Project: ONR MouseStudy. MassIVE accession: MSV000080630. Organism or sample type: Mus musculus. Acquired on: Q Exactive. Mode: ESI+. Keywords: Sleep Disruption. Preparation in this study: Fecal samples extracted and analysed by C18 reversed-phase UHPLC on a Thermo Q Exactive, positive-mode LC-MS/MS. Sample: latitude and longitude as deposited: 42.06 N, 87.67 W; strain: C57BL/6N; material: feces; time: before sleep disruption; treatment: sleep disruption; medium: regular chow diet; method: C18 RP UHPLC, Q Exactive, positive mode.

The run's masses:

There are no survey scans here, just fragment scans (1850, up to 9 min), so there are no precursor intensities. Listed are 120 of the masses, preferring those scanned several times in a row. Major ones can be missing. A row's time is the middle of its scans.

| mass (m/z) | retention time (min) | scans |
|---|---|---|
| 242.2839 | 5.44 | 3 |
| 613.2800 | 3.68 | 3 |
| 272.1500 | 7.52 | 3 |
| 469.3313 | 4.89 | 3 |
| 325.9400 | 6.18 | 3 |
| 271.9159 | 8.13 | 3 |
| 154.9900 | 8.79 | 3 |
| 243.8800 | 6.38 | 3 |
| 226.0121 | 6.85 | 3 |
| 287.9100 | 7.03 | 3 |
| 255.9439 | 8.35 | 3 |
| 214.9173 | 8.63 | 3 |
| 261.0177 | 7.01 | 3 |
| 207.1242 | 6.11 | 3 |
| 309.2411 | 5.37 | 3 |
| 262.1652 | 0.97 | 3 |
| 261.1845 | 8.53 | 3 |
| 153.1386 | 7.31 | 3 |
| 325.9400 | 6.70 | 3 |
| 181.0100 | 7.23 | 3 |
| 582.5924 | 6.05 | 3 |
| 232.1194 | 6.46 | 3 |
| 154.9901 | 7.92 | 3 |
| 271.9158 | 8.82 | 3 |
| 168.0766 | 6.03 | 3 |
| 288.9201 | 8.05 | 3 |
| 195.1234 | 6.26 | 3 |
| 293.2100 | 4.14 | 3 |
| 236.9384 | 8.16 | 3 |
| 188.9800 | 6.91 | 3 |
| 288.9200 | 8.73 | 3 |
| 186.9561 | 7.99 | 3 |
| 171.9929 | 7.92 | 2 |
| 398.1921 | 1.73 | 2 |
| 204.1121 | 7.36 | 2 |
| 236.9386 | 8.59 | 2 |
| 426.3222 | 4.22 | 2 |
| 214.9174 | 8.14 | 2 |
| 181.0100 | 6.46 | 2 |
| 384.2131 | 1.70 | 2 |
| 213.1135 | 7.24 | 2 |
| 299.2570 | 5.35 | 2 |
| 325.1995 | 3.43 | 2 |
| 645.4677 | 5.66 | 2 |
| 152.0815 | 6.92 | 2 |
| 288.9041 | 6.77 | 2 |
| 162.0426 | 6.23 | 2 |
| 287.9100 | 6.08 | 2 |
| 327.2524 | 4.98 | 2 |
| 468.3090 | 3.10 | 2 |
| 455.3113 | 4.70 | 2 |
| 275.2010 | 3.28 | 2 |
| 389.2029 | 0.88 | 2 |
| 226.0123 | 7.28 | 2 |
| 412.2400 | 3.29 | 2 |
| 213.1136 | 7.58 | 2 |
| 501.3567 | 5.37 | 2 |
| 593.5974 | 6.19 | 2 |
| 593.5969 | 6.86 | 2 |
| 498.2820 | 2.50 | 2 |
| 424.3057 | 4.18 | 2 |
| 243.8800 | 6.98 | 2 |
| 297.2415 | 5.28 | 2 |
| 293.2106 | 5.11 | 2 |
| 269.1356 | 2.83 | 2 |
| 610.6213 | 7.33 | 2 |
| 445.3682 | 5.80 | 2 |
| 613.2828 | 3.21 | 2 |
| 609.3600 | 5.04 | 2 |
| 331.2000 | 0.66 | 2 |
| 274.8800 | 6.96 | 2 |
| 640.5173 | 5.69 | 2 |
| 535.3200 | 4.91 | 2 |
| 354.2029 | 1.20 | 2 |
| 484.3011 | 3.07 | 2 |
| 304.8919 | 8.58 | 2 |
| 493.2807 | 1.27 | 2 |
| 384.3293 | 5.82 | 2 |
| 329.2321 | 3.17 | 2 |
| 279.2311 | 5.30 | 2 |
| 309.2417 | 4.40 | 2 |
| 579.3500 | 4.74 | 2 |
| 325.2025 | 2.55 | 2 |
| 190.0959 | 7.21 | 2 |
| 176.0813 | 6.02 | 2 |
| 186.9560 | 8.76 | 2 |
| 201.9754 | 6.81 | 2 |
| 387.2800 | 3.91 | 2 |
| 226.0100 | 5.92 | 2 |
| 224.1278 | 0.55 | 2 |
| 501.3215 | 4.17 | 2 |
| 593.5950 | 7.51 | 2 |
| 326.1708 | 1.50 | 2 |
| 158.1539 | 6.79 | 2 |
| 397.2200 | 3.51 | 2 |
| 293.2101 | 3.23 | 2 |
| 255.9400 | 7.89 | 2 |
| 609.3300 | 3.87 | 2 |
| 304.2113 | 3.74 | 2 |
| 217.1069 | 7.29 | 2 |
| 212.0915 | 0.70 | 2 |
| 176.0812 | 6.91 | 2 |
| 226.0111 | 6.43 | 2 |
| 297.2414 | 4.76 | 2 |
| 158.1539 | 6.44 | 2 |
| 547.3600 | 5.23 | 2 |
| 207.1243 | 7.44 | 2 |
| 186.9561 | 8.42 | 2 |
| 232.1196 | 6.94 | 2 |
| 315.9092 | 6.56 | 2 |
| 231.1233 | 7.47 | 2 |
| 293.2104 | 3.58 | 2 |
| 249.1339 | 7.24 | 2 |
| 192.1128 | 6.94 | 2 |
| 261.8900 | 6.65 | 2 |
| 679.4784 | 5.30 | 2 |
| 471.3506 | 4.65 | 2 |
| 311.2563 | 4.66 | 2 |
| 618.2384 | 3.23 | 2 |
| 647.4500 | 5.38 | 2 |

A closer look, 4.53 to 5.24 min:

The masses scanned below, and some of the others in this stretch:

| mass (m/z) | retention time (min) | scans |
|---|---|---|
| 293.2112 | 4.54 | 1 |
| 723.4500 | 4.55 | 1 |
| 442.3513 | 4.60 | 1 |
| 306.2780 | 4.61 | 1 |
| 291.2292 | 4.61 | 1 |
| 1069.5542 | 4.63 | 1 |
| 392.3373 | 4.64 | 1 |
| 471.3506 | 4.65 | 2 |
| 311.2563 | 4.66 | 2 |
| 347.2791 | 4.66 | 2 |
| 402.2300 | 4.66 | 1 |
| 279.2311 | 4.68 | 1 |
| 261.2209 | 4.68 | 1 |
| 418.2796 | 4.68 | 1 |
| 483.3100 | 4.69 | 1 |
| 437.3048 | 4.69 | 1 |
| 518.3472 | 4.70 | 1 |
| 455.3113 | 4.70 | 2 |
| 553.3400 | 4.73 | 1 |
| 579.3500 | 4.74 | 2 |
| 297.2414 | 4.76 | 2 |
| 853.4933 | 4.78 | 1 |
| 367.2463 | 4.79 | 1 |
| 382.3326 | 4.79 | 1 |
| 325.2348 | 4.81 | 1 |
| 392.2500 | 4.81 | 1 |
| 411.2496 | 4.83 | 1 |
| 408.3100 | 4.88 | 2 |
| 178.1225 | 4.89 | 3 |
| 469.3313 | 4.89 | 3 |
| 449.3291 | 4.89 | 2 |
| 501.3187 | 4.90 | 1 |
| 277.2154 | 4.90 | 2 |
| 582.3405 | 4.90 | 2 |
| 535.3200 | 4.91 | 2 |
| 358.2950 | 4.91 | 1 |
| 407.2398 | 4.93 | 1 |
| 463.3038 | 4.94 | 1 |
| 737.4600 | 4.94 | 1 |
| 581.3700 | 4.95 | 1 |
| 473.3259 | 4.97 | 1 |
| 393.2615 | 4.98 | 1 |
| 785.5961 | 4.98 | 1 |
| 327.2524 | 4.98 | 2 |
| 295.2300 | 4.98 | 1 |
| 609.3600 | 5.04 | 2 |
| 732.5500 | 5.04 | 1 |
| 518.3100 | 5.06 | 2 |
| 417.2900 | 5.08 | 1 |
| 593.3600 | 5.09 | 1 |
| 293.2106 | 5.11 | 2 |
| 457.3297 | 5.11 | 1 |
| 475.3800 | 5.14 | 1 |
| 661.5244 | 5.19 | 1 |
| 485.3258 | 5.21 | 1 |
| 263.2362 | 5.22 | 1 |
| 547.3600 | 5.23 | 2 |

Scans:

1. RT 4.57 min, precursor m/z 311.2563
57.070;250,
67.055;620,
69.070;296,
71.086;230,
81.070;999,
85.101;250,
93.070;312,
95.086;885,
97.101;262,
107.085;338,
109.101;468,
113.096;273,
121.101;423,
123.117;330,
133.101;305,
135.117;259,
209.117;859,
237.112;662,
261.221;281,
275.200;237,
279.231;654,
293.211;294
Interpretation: Ion formula C19H35O3+; adduct and structure open. (p = 0.99).
Peaks:
  279.231 C18H31O2+
  261.221 C18H29O+
  135.117 C10H15+
  123.117 C9H15+
  113.096 C7H13O+
  109.101 C8H13+
  107.085 C8H11+
  97.101 C7H13+
  95.086 C7H11+
  93.070 C7H9+
  85.101 C6H13+
  81.070 C6H9+
  71.086 C5H11+
  69.070 C5H9+
  67.055 C5H7+
  57.070 C4H9+

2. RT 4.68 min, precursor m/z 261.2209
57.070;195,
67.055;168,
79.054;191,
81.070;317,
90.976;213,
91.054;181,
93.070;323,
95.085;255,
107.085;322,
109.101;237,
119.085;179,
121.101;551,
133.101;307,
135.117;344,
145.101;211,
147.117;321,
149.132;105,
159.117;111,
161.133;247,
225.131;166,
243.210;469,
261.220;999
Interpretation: Ion formula C18H29O+; adduct and structure open. (p = 1.00).
Peaks:
  261.220 C18H29O+ precursor
  243.210 C18H27+
  161.133 C12H17+
  159.117 C12H15+
  149.132 C11H17+
  147.117 C11H15+
  145.101 C11H13+
  135.117 C10H15+
  119.085 C9H11+
  109.101 C8H13+
  107.085 C8H11+
  95.085 C7H11+
  93.070 C7H9+
  91.054 C7H7+
  81.070 C6H9+
  79.054 C6H7+
  67.055 C5H7+
  57.070 C4H9+

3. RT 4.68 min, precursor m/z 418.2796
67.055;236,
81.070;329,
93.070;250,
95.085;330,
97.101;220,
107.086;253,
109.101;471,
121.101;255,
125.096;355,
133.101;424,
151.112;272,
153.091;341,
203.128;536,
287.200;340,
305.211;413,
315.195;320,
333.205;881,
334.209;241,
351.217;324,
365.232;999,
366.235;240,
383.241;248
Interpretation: Likely formula C21H36O7 ([M+NH4]+, ion C21H40NO7+). (p = 0.91).
Peaks:
  383.241 C21H35O6+
  365.232 C21H33O5+
  351.217 C20H31O5+
  333.205 C20H29O4+
  315.195 C20H27O3+
  305.211 C19H29O3+
  287.200 C19H27O2+
  203.128 C10H19O4+
  153.091 C9H13O2+
  151.112 C10H15O+
  125.096 C8H13O+
  109.101 C8H13+
  107.086 C8H11+
  97.101 C7H13+
  95.085 C7H11+
  93.070 C7H9+
  81.070 C6H9+
  67.055 C5H7+

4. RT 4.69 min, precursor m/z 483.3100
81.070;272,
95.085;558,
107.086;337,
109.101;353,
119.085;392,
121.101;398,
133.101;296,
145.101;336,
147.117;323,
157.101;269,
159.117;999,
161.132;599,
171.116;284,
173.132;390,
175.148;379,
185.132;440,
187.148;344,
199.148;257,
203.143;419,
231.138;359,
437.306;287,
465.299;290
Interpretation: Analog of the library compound (C#CCOC(=O)C1(C)CCC2(C)CCC3(C)C(=C2C1)CC(=O)C1C2(C)CCC(OC(C)=O)C(C)(C)C2CCC13C); mass difference -68.0626, -C5H8. Likely C30H42O5, observed as [M+H]+. The link is tentative.
Peaks:
  203.143 C14H19O+
  199.148 C15H19+
  187.148 C14H19+
  185.132 C14H17+
  175.148 C13H19+
  173.132 C13H17+
  171.116 C13H15+
  161.132 C12H17+
  159.117 C12H15+
  157.101 C12H13+
  147.117 C11H15+
  145.101 C11H13+
  119.085 C9H11+
  109.101 C8H13+
  107.086 C8H11+
  95.085 C7H11+
  81.070 C6H9+

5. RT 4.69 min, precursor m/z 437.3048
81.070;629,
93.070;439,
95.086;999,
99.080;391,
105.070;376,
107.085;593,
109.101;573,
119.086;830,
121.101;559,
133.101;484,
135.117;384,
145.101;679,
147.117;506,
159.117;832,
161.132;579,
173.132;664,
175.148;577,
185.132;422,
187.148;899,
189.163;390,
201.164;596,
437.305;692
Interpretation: Ion formula C29H41O3+; adduct and structure open. (p = 1.00).
Peaks:
  437.305 C29H41O3+ precursor
  201.164 C15H21+
  189.163 C14H21+
  187.148 C14H19+
  185.132 C14H17+
  175.148 C13H19+
  173.132 C13H17+
  161.132 C12H17+
  159.117 C12H15+
  147.117 C11H15+
  145.101 C11H13+
  135.117 C10H15+
  119.086 C9H11+
  109.101 C8H13+
  107.085 C8H11+
  105.070 C8H9+
  99.080 C6H11O+
  95.086 C7H11+
  93.070 C7H9+
  81.070 C6H9+

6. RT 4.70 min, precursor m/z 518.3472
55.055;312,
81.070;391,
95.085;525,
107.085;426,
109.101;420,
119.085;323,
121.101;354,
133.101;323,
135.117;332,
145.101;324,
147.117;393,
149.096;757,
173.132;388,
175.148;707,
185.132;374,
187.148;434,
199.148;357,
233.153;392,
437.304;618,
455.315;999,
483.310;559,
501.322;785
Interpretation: Likely formula C30H44O6 ([M+NH4]+, ion C30H48NO6+). (p = 0.98).
Peaks:
  501.322 C30H45O6+
  483.310 C30H43O5+
  455.315 C29H43O4+
  437.304 C29H41O3+
  233.153 C15H21O2+
  199.148 C15H19+
  187.148 C14H19+
  185.132 C14H17+
  175.148 C13H19+
  173.132 C13H17+
  149.096 C10H13O+
  147.117 C11H15+
  145.101 C11H13+
  135.117 C10H15+
  119.085 C9H11+
  109.101 C8H13+
  107.085 C8H11+
  95.085 C7H11+
  81.070 C6H9+
  55.055 C4H7+

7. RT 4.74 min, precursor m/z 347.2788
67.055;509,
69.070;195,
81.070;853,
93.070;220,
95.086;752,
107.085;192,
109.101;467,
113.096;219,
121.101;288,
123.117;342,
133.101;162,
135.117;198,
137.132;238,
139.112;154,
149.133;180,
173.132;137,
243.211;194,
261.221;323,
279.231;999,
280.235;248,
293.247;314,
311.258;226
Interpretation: Likely formula C19H38O5 ([M+H]+, ion C19H39O5+). (p = 0.99). Class: Fatty Acyls.
Peaks:
  311.258 C19H35O3+
  293.247 C19H33O2+
  279.231 C18H31O2+
  261.221 C18H29O+
  243.211 C18H27+
  173.132 C13H17+
  149.133 C11H17+
  139.112 C9H15O+
  137.132 C10H17+
  135.117 C10H15+
  123.117 C9H15+
  113.096 C7H13O+
  109.101 C8H13+
  107.085 C8H11+
  95.086 C7H11+
  93.070 C7H9+
  81.070 C6H9+
  69.070 C5H9+
  67.055 C5H7+

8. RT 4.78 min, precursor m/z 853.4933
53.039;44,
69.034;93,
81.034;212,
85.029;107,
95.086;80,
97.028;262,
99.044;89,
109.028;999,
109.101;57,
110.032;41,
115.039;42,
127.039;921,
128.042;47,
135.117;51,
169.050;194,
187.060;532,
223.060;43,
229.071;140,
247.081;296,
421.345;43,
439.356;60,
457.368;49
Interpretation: Likely formula C45H72O15 ([M+H]+, ion C45H73O15+). (p = 0.96).
Peaks:
  457.368 C30H49O3+
  439.356 C30H47O2+
  421.345 C30H45O+
  247.081 C10H15O7+
  229.071 C10H13O6+
  223.060 C11H11O5+
  187.060 C8H11O5+
  169.050 C8H9O4+
  135.117 C10H15+
  127.039 C6H7O3+
  115.039 C5H7O3+
  109.101 C8H13+
  109.028 C6H5O2+
  99.044 C5H7O2+
  97.028 C5H5O2+
  95.086 C7H11+
  85.029 C4H5O2+
  81.034 C5H5O+
  69.034 C4H5O+
  53.039 C4H5+

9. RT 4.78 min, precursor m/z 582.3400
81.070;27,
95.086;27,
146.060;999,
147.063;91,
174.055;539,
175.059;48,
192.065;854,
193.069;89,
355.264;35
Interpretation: Likely formula C34H47NO7 ([M+H]+, ion C34H48NO7+). (p = 0.96). Class: Steroids and steroid derivatives.
Peaks:
  192.065 C10H10NO3+
  174.055 C10H8NO2+
  146.060 C9H8NO+
Structure candidates for C34H47NO7 [M+H]+, most likely first:
  0.17 CC(CCC(=O)O)C1CCC2C3C(O)CC4CC(OC(=O)CC5C(=O)Nc6ccccc65)CCC4(C)C3CC(O)C12C (in silico)
  0.83 none of these

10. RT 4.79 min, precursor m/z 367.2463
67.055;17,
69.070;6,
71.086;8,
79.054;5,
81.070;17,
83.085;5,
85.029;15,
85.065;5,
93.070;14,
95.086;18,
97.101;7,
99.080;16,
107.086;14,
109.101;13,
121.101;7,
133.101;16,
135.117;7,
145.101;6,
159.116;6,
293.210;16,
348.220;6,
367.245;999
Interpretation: Tentative composition C21H35O5+. (p = 0.70).
Peaks:
  367.245 C21H35O5+ precursor
  293.210 C18H29O3+
  159.116 C12H15+
  145.101 C11H13+
  135.117 C10H15+
  109.101 C8H13+
  107.086 C8H11+
  99.080 C6H11O+
  97.101 C7H13+
  95.086 C7H11+
  93.070 C7H9+
  85.065 C5H9O+
  85.029 C4H5O2+
  83.085 C6H11+
  81.070 C6H9+
  79.054 C6H7+
  71.086 C5H11+
  69.070 C5H9+
  67.055 C5H7+

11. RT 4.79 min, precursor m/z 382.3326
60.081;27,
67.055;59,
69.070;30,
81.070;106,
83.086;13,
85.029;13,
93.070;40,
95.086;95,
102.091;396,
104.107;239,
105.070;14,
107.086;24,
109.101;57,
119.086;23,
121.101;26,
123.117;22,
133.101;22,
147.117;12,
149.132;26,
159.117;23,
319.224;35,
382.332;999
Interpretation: Ion formula C23H44NO3+; adduct and structure open. (p = 1.00). Class: Fatty Acyls.
Peaks:
  382.332 C23H44NO3+ precursor
  159.117 C12H15+
  149.132 C11H17+
  123.117 C9H15+
  119.086 C9H11+
  109.101 C8H13+
  107.086 C8H11+
  104.107 C5H14NO+
  102.091 C5H12NO+
  95.086 C7H11+
  93.070 C7H9+
  81.070 C6H9+
  69.070 C5H9+
  67.055 C5H7+
  60.081 C3H10N+

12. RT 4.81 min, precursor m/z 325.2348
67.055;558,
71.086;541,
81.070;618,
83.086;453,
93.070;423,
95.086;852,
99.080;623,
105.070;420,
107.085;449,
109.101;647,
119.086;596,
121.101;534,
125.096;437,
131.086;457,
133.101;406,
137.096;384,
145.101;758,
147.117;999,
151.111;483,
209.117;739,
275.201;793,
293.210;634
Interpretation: Ion formula C19H33O4+; adduct and structure open. (p = 0.99).
Peaks:
  293.210 C18H29O3+
  275.201 C18H27O2+
  209.117 C12H17O3+
  151.111 C10H15O+
  147.117 C11H15+
  145.101 C11H13+
  137.096 C9H13O+
  131.086 C10H11+
  125.096 C8H13O+
  119.086 C9H11+
  109.101 C8H13+
  107.085 C8H11+
  105.070 C8H9+
  99.080 C6H11O+
  95.086 C7H11+
  93.070 C7H9+
  83.086 C6H11+
  81.070 C6H9+
  71.086 C5H11+
  67.055 C5H7+

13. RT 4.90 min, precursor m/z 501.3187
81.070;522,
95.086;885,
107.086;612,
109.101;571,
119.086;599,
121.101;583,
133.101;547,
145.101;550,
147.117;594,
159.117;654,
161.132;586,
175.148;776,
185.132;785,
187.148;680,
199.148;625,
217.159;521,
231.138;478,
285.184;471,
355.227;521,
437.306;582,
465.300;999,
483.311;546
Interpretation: Ion formula C30H45O6+; adduct and structure open. (p = 1.00).
Peaks:
  483.311 C30H43O5+
  465.300 C30H41O4+
  437.306 C29H41O3+
  355.227 C23H31O3+
  285.184 C19H25O2+
  231.138 C15H19O2+
  217.159 C15H21O+
  199.148 C15H19+
  187.148 C14H19+
  185.132 C14H17+
  175.148 C13H19+
  161.132 C12H17+
  159.117 C12H15+
  147.117 C11H15+
  145.101 C11H13+
  119.086 C9H11+
  109.101 C8H13+
  107.086 C8H11+
  95.086 C7H11+
  81.070 C6H9+

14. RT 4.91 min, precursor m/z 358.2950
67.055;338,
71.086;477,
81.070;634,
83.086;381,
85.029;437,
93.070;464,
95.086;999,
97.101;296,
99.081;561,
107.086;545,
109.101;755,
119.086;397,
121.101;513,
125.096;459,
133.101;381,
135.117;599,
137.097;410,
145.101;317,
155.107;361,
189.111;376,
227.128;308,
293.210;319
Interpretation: Ion formula C20H40NO4+; adduct and structure open. (p = 0.99).
Peaks:
  189.111 C9H17O4+
  155.107 C9H15O2+
  145.101 C11H13+
  137.097 C9H13O+
  135.117 C10H15+
  125.096 C8H13O+
  119.086 C9H11+
  109.101 C8H13+
  107.086 C8H11+
  99.081 C6H11O+
  97.101 C7H13+
  95.086 C7H11+
  93.070 C7H9+
  85.029 C4H5O2+
  83.086 C6H11+
  81.070 C6H9+
  71.086 C5H11+
  67.055 C5H7+

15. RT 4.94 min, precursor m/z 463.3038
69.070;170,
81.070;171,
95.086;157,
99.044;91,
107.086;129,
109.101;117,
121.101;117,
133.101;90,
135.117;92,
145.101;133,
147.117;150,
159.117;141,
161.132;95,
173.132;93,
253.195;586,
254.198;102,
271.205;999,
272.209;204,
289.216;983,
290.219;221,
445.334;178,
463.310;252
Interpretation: Likely formula C27H42O6 ([M+H]+, ion C27H43O6+). This scan alone may not settle the call. (p = 0.86).
Peaks:
  463.310 C27H43O6+ precursor
  289.216 C19H29O2+
  271.205 C19H27O+
  253.195 C19H25+
  173.132 C13H17+
  161.132 C12H17+
  159.117 C12H15+
  147.117 C11H15+
  145.101 C11H13+
  135.117 C10H15+
  109.101 C8H13+
  107.086 C8H11+
  99.044 C5H7O2+
  95.086 C7H11+
  81.070 C6H9+
  69.070 C5H9+

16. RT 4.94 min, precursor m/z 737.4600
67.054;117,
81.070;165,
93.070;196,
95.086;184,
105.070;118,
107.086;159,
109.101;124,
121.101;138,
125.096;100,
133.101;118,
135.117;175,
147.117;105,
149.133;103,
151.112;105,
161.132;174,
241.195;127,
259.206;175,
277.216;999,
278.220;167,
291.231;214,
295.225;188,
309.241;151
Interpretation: Low-mass fragments fit 161.132 C12H17+, 149.133 C11H17+, 147.117 C11H15+, 135.117 C10H15+, 109.101 C8H13+, 107.086 C8H11+, 105.070 C8H9+, 95.086 C7H11+, 93.070 C7H9+, 81.070 C6H9+, 67.054 C5H7+. Ranked ion formulas (unconfirmed): C44H65O9+ 0.13.

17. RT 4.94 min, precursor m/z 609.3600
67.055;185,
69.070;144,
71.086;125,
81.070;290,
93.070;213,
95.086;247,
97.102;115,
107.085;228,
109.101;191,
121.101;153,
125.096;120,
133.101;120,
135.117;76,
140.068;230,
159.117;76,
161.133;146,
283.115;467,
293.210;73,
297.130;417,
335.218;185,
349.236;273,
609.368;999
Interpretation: Low-mass fragments fit 161.133 C12H17+, 159.117 C12H15+, 135.117 C10H15+, 109.101 C8H13+, 107.085 C8H11+, 97.102 C7H13+, 95.086 C7H11+, 93.070 C7H9+, 81.070 C6H9+, 71.086 C5H11+, 69.070 C5H9+, 67.055 C5H7+.

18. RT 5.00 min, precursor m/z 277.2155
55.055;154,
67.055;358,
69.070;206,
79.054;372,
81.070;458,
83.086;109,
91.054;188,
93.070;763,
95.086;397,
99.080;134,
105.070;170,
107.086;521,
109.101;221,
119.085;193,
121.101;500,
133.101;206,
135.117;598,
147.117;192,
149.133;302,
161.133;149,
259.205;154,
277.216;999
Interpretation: Ion formula C18H29O2+; adduct and structure open. (p = 1.00).
Peaks:
  277.216 C18H29O2+ precursor
  259.205 C18H27O+
  161.133 C12H17+
  149.133 C11H17+
  147.117 C11H15+
  135.117 C10H15+
  119.085 C9H11+
  109.101 C8H13+
  107.086 C8H11+
  105.070 C8H9+
  99.080 C6H11O+
  95.086 C7H11+
  93.070 C7H9+
  91.054 C7H7+
  83.086 C6H11+
  81.070 C6H9+
  79.054 C6H7+
  69.070 C5H9+
  67.055 C5H7+
  55.055 C4H7+

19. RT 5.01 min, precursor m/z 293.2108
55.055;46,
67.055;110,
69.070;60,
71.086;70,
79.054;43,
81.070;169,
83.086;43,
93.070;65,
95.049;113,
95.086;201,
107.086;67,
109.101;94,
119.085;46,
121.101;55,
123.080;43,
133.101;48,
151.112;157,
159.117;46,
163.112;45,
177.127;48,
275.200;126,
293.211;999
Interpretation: Ion formula C18H29O3+; adduct and structure open. (p = 1.00). Class: Fatty Acyls.
Peaks:
  293.211 C18H29O3+ precursor
  275.200 C18H27O2+
  177.127 C12H17O+
  163.112 C11H15O+
  159.117 C12H15+
  151.112 C10H15O+
  123.080 C8H11O+
  119.085 C9H11+
  109.101 C8H13+
  107.086 C8H11+
  95.086 C7H11+
  95.049 C6H7O+
  93.070 C7H9+
  83.086 C6H11+
  81.070 C6H9+
  79.054 C6H7+
  71.086 C5H11+
  69.070 C5H9+
  67.055 C5H7+
  55.055 C4H7+

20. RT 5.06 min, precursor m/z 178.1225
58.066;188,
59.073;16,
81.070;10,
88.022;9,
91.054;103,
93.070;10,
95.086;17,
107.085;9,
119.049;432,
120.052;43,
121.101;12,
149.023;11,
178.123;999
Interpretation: Ion formula C11H16NO+; adduct and structure open. (p = 1.00). Class: Benzene and substituted derivatives.
Peaks:
  178.123 C11H16NO+ precursor
  119.049 C8H7O+
  91.054 C7H7+
  58.066 C3H8N+
Structure candidates for C11H16NO [M]+, most likely first:
  0.34 (3-formylphenyl)methyl-trimethylazanium, C[N+](C)(C)Cc1cccc(C=O)c1
  0.27 (2-formylphenyl)methyl-trimethylazanium, C[N+](C)(C)Cc1ccccc1C=O
  0.16 trimethyl(phenacyl)azanium, C[N+](C)(C)CC(=O)c1ccccc1
  0.04 (4-formylphenyl)methyl-trimethylazanium, C[N+](C)(C)Cc1ccc(C=O)cc1
  0.19 none of these

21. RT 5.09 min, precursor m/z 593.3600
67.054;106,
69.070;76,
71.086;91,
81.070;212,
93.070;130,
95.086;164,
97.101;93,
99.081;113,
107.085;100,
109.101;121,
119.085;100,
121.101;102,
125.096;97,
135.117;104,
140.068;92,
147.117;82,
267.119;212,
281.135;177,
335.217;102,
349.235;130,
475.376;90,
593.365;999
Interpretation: Low-mass fragments fit 147.117 C11H15+, 135.117 C10H15+, 119.085 C9H11+, 109.101 C8H13+, 107.085 C8H11+, 97.101 C7H13+, 95.086 C7H11+, 93.070 C7H9+, 81.070 C6H9+, 71.086 C5H11+, 69.070 C5H9+, 67.054 C5H7+.

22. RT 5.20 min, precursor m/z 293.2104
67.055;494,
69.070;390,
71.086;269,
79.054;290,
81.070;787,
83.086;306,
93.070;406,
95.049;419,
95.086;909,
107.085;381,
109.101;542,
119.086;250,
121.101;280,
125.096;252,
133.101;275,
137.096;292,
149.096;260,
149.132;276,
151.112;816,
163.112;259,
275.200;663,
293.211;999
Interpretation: Ion formula C18H29O3+; adduct and structure open. (p = 1.00).
Peaks:
  293.211 C18H29O3+ precursor
  275.200 C18H27O2+
  163.112 C11H15O+
  151.112 C10H15O+
  149.132 C11H17+
  149.096 C10H13O+
  137.096 C9H13O+
  125.096 C8H13O+
  119.086 C9H11+
  109.101 C8H13+
  107.085 C8H11+
  95.086 C7H11+
  95.049 C6H7O+
  93.070 C7H9+
  83.086 C6H11+
  81.070 C6H9+
  79.054 C6H7+
  71.086 C5H11+
  69.070 C5H9+
  67.055 C5H7+

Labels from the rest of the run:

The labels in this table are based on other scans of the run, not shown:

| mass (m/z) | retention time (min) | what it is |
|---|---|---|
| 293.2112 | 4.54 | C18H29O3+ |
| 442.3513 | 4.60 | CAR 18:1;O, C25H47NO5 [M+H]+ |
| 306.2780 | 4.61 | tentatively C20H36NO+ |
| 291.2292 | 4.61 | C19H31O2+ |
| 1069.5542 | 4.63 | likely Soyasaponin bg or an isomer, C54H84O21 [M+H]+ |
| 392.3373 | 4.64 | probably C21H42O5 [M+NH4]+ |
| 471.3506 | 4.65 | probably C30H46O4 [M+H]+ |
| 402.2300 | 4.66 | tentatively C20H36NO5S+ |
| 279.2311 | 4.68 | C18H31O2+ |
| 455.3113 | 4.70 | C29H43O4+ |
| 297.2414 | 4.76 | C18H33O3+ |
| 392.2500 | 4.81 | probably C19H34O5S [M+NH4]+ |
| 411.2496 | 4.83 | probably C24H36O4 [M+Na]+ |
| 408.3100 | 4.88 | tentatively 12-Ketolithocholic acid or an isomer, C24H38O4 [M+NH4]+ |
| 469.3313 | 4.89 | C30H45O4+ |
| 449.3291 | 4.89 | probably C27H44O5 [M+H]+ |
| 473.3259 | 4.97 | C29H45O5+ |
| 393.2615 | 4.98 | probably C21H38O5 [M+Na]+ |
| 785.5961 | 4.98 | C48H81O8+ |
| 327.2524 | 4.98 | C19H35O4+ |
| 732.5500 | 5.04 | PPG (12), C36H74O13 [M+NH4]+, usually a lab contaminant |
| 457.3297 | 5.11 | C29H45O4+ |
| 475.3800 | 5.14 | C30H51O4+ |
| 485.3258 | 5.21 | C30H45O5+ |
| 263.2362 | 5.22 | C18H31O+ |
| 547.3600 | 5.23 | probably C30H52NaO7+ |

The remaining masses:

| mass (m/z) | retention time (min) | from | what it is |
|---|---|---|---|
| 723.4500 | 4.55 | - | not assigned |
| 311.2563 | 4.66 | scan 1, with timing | probably [M+H-2H2O]+ of the molecule that gives 347.2791 (C19H38O5) |
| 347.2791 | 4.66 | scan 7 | probably C19H38O5 [M+H]+ |
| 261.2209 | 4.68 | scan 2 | C18H29O+ |
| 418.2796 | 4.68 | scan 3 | probably C21H36O7 [M+NH4]+ |
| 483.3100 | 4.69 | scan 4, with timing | probably [M+H-H2O]+ of the molecule that gives 518.3472 (C30H44O6) |
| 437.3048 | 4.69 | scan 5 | C29H41O3+ |
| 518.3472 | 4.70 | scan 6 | probably C30H44O6 [M+NH4]+ |
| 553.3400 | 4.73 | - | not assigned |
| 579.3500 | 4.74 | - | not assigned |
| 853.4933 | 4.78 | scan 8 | probably C45H72O15 [M+H]+ |
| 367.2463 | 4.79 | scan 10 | tentatively C21H35O5+ |
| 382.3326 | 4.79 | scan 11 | C23H44NO3+ |
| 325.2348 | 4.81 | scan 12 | C19H33O4+ |
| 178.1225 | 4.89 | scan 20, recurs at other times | C11H16NO+ (perhaps background, or a peak's tail) |
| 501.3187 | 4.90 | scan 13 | C30H45O6+ |
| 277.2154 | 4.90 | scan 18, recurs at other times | C18H29O2+ (perhaps background, or a peak's tail) |
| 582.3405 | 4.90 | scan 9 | probably C34H47NO7 [M+H]+ |
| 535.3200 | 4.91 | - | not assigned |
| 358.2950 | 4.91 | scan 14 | C20H40NO4+ |
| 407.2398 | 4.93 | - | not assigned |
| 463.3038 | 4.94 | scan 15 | probably C27H42O6 [M+H]+ |
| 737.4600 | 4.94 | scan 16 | not assigned |
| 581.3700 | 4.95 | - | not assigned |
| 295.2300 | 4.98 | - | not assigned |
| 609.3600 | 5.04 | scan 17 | not assigned |
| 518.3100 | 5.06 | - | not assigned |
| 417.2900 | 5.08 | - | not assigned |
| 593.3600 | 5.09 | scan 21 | not assigned |
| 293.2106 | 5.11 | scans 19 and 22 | C18H29O3+ |
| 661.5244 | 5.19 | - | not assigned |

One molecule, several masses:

- At 4.66 min, 2 masses probably come from one molecule, C19H38O5: 347.2791 [M+H]+ and 311.2563 [M+H-2H2O]+.
- At 4.70 min, 2 masses probably come from one molecule, C30H44O6: 518.3472 [M+NH4]+ and 483.3100 [M+H-H2O]+.